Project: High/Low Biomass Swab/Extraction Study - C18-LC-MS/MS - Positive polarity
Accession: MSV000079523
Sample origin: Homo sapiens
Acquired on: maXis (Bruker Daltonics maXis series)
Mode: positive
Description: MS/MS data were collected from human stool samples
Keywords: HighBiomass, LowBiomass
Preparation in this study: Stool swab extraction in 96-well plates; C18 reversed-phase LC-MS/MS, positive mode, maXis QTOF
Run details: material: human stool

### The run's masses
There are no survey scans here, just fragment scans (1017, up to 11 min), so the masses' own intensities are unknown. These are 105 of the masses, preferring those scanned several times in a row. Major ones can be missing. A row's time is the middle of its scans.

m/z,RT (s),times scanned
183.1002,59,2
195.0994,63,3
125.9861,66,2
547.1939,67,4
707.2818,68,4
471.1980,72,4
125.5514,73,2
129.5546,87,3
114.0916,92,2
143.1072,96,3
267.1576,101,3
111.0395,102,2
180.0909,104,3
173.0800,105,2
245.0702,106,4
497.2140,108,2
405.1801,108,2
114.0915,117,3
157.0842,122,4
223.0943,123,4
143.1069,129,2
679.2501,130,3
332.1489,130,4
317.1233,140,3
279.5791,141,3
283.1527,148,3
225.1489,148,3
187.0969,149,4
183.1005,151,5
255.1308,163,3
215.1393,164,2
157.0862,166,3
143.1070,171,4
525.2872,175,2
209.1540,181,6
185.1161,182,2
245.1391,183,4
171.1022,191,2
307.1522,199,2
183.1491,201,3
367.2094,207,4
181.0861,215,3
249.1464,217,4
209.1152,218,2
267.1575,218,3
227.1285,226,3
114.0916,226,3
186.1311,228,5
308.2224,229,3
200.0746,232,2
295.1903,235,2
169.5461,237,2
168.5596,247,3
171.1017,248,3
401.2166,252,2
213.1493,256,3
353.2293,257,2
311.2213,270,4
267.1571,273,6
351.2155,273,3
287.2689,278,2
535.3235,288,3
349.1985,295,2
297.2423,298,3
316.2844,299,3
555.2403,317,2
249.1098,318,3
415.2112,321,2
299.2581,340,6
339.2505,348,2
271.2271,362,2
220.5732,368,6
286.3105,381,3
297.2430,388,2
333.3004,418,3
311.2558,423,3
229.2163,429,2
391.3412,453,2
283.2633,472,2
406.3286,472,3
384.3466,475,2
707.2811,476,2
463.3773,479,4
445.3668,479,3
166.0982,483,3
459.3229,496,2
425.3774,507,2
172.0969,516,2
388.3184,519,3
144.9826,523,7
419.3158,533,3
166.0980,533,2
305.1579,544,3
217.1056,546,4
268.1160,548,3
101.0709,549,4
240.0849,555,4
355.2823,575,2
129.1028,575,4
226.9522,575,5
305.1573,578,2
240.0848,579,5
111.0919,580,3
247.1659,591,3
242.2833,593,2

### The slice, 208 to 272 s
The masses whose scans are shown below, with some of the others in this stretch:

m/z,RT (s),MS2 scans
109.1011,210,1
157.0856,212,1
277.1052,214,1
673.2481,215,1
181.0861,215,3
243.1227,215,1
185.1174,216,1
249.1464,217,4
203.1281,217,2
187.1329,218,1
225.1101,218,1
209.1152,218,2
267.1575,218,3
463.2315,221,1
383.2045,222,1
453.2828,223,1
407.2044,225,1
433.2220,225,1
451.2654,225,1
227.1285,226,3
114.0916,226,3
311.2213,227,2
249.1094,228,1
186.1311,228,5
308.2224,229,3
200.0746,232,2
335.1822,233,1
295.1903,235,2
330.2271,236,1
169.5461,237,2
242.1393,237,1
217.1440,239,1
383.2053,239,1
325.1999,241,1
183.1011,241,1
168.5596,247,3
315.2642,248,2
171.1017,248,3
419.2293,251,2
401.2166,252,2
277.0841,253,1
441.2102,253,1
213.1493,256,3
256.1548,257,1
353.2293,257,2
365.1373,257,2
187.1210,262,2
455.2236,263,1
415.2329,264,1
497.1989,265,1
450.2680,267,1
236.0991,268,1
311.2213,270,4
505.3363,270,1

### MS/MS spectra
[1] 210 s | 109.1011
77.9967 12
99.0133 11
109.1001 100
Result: Tentative composition C8H13+. May be an in-source fragment.

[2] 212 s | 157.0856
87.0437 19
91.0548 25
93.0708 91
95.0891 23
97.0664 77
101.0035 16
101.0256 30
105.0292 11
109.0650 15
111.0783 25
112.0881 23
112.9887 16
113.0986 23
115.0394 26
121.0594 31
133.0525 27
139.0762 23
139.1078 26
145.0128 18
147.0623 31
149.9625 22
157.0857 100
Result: Ion formula C8H13O3+; adduct and structure open.

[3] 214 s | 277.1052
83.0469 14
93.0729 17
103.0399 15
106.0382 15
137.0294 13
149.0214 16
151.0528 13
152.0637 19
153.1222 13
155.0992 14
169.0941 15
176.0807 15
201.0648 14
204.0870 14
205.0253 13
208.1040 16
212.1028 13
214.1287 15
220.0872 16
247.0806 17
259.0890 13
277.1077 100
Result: Tentative composition C13H18NaO5+. Another ion of the same compound would help confirm this. Some main peaks are unassigned, so the spectrum may be mixed.

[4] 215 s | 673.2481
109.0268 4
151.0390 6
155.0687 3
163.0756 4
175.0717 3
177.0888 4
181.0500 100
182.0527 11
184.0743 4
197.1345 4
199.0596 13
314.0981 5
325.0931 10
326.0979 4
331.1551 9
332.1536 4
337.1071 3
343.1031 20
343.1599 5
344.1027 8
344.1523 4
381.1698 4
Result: Ion C34H41O14+, likely [M+H]+ of C34H40O14; structure open. Likely class: Tannins.
Peak assignments: m/z 151.0390 C8H7O3+ | m/z 181.0500 C9H9O4+ | m/z 197.1345 C15H17+ | m/z 199.0596 C9H11O5+ | m/z 325.0931 C15H17O8+ | m/z 331.1551 C19H23O5+ | m/z 343.1031 C15H19O9+ | m/z 343.1599 C13H27O10+ | m/z 381.1698 C23H25O5+

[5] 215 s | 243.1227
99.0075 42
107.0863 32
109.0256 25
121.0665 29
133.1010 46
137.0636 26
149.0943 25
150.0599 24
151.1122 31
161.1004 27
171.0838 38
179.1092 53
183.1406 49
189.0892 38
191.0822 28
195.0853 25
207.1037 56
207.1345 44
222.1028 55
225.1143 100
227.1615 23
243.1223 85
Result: Tentative composition C12H19O5+. Some main peaks are unassigned, so the spectrum may be mixed.

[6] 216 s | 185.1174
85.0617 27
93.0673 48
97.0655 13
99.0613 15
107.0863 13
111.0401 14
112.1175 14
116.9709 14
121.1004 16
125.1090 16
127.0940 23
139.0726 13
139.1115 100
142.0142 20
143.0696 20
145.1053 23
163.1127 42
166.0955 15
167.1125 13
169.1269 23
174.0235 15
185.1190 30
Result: Tentative composition C10H17O3+. Some main peaks are unassigned, so the spectrum may be mixed.

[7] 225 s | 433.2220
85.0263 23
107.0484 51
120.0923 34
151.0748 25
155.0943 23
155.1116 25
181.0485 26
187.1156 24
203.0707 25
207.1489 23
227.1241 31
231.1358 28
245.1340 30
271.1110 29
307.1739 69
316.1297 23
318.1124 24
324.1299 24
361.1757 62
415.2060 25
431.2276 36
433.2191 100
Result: Ion formula C24H33O7+; adduct and structure open. This scan alone may not settle the call. Some main peaks are unassigned, so the spectrum may be mixed.

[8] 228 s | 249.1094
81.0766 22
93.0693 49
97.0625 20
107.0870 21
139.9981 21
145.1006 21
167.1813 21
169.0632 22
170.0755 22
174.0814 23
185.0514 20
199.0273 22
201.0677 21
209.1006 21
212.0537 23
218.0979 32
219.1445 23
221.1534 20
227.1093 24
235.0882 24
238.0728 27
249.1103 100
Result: Ion formula C12H18NaO4+; adduct and structure open. Another ion of the same compound would help confirm this. Some main peaks are unassigned, so the spectrum may be mixed.

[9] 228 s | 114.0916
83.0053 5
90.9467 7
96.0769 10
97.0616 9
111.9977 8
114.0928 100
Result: Ion formula C6H12NO+; adduct and structure open.

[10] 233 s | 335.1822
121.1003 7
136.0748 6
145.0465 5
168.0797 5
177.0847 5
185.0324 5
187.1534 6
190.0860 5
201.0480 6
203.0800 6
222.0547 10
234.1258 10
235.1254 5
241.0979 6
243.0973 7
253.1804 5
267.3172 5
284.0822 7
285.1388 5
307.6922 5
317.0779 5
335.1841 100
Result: Tentative composition C17H28NaO5+. Another ion of the same compound would help confirm this.

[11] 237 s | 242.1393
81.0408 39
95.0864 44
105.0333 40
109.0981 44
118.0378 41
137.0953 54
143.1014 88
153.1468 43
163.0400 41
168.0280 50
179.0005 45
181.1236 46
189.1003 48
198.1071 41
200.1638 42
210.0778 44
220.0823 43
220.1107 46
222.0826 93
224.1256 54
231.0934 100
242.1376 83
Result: Tentative composition C12H20NO4+. Some main peaks are unassigned, so the spectrum may be mixed.

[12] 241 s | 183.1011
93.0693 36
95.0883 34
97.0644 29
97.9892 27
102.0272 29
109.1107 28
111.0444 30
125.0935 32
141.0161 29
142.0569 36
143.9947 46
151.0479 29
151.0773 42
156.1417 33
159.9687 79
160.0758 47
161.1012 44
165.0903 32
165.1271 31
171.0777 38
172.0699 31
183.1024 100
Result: Tentative composition C10H15O3+. May be an in-source fragment. Some main peaks are unassigned, so the spectrum may be mixed.

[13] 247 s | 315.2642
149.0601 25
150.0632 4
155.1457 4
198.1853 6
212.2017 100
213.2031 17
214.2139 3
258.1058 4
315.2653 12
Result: Tentatively carboxymethyl-[3-(decanoylamino)propyl]-dimethylazanium, CCCCCCCCCC(=O)NCCC[N+](C)(C)CC(=O)O (C17H34N2O3, [M+H]+). This scan alone may not settle the call.
Candidates for C17H35N2O3 [M+H]+, with the chance of each: 0.67 carboxymethyl-[3-(decanoylamino)propyl]-dimethylazanium, CCCCCCCCCC(=O)NCCC[N+](C)(C)CC(=O)O | 0.33 other
Peak assignments: m/z 149.0601 C9H9O2+ | m/z 198.1853 C12H24NO+ | m/z 212.2017 C13H26NO+ | m/z 315.2653 C17H35N2O3+ precursor

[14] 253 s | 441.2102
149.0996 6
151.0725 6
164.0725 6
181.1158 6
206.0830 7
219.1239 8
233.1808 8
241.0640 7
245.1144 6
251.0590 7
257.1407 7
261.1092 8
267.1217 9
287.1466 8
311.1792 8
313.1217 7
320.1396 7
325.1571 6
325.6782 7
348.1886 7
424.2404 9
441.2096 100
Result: Tentative composition C20H34NaO9+. Another ion of the same compound would help confirm this.

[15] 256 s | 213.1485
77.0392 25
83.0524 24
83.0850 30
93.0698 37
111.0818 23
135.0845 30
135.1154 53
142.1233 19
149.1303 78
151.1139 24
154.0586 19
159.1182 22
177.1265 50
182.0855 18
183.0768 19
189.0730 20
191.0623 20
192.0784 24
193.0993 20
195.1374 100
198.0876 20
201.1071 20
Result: Ion formula C12H21O3+; adduct and structure open. Some main peaks are unassigned, so the spectrum may be mixed.

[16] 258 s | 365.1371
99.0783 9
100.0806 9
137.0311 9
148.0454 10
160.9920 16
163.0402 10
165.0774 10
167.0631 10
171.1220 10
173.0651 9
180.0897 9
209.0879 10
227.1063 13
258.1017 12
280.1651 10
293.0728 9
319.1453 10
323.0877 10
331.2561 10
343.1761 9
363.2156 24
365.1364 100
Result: Ion formula C20H22NaO5+; adduct and structure open. Another ion of the same compound would help confirm this.

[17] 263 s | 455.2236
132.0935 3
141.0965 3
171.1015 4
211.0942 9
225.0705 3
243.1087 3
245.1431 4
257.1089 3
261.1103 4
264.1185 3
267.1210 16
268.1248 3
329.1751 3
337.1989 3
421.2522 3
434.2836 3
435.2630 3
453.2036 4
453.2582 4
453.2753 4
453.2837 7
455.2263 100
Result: Tentative composition C21H36NaO9+. Another ion of the same compound would help confirm this.

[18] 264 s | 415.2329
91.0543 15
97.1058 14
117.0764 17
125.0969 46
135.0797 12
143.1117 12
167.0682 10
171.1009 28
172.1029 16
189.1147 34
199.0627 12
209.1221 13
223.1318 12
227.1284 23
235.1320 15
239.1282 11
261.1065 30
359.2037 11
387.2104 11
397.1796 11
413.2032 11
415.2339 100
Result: Ion formula C21H35O8+; adduct and structure open. Another ion of the same compound would help confirm this.

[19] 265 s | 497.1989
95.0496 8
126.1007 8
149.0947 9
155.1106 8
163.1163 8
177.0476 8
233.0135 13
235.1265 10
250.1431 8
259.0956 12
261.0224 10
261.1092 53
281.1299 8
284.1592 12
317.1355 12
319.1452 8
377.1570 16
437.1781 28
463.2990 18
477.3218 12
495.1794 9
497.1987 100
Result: Mass differences fit C2H4O2 to 437.1781, C6H12O6 to 317.1355. No confident formula. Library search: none.

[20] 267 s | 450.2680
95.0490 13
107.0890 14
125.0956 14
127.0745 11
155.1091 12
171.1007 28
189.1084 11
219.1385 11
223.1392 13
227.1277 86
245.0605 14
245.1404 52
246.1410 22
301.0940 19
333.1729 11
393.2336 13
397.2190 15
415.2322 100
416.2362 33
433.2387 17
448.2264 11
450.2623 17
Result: Tentative composition C21H40NO9+.
Peak assignments: m/z 95.0490 C6H7O+ | m/z 125.0956 C8H13O+ | m/z 127.0745 C7H11O2+ | m/z 171.1007 C9H15O3+ | m/z 219.1385 C14H19O2+ | m/z 227.1277 C12H19O4+ | m/z 245.1404 C12H21O5+ | m/z 333.1729 C19H25O5+ | m/z 397.2190 C21H33O7+ loss of 2 H2O + NH3 | m/z 415.2322 C21H35O8+ loss of H2O + NH3

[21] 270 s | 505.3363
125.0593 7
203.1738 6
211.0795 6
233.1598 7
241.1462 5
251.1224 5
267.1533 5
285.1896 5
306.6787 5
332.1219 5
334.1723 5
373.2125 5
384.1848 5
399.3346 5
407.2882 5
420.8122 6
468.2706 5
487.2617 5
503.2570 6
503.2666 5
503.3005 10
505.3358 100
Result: Tentative composition C24H50NaO9+. Another ion of the same compound would help confirm this.

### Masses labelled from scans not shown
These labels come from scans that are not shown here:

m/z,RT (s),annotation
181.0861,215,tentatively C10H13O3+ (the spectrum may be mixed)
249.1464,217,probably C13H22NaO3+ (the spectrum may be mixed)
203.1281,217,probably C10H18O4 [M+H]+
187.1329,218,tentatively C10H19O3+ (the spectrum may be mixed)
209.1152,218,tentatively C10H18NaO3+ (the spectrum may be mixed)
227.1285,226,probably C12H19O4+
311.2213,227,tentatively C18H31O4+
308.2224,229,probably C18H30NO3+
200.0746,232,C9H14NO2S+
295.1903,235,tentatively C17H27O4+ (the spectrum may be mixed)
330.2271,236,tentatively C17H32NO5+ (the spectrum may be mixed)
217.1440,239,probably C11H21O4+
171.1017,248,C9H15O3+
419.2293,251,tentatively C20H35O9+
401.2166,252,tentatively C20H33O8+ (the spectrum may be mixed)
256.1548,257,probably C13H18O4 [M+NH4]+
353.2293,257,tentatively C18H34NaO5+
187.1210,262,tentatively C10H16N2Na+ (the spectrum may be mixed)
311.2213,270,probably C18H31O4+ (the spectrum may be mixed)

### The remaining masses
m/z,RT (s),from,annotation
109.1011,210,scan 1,tentatively C8H13+
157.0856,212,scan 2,probably C8H13O3+
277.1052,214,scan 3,tentatively C13H18NaO5+ (the spectrum may be mixed)
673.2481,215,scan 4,probably C34H40O14 [M+H]+
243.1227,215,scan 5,tentatively C12H19O5+ (the spectrum may be mixed)
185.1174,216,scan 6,tentatively C10H17O3+ (the spectrum may be mixed)
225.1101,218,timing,probably [M+Na]+ of the molecule that gives 203.1281 (C10H18O4)
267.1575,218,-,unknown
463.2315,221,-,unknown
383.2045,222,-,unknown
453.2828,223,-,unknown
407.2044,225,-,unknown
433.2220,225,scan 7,probably C24H33O7+ (the spectrum may be mixed)
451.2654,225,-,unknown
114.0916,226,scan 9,probably C6H12NO+
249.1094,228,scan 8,probably C12H18NaO4+ (the spectrum may be mixed)
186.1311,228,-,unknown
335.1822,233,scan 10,tentatively C17H28NaO5+
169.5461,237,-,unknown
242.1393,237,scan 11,tentatively C12H20NO4+ (the spectrum may be mixed)
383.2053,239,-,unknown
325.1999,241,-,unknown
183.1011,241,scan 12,tentatively C10H15O3+ (the spectrum may be mixed)
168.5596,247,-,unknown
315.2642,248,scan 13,"tentatively carboxymethyl-[3-(decanoylamino)propyl]-dimethylazanium, C17H34N2O3 [M+H]+, usually a lab contaminant"
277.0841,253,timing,probably [M+K]+ of the molecule that gives 256.1548 (C13H18O4)
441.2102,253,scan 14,tentatively C20H34NaO9+
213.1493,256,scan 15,probably C12H21O3+ (the spectrum may be mixed)
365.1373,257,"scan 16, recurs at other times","probably C20H22NaO5+ (perhaps background, or a peak's tail)"
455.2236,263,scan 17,tentatively C21H36NaO9+
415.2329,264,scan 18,probably C21H35O8+
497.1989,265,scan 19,unknown
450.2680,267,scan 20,tentatively C21H40NO9+
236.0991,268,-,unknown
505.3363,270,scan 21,tentatively C24H50NaO9+

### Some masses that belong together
- At 217 s, 2 masses probably come from one molecule, C10H18O4: 203.1281 [M+H]+ and 225.1101 [M+Na]+.
- At 257 s, 2 masses probably come from one molecule, C13H18O4: 256.1548 [M+NH4]+ and 277.0841 [M+K]+.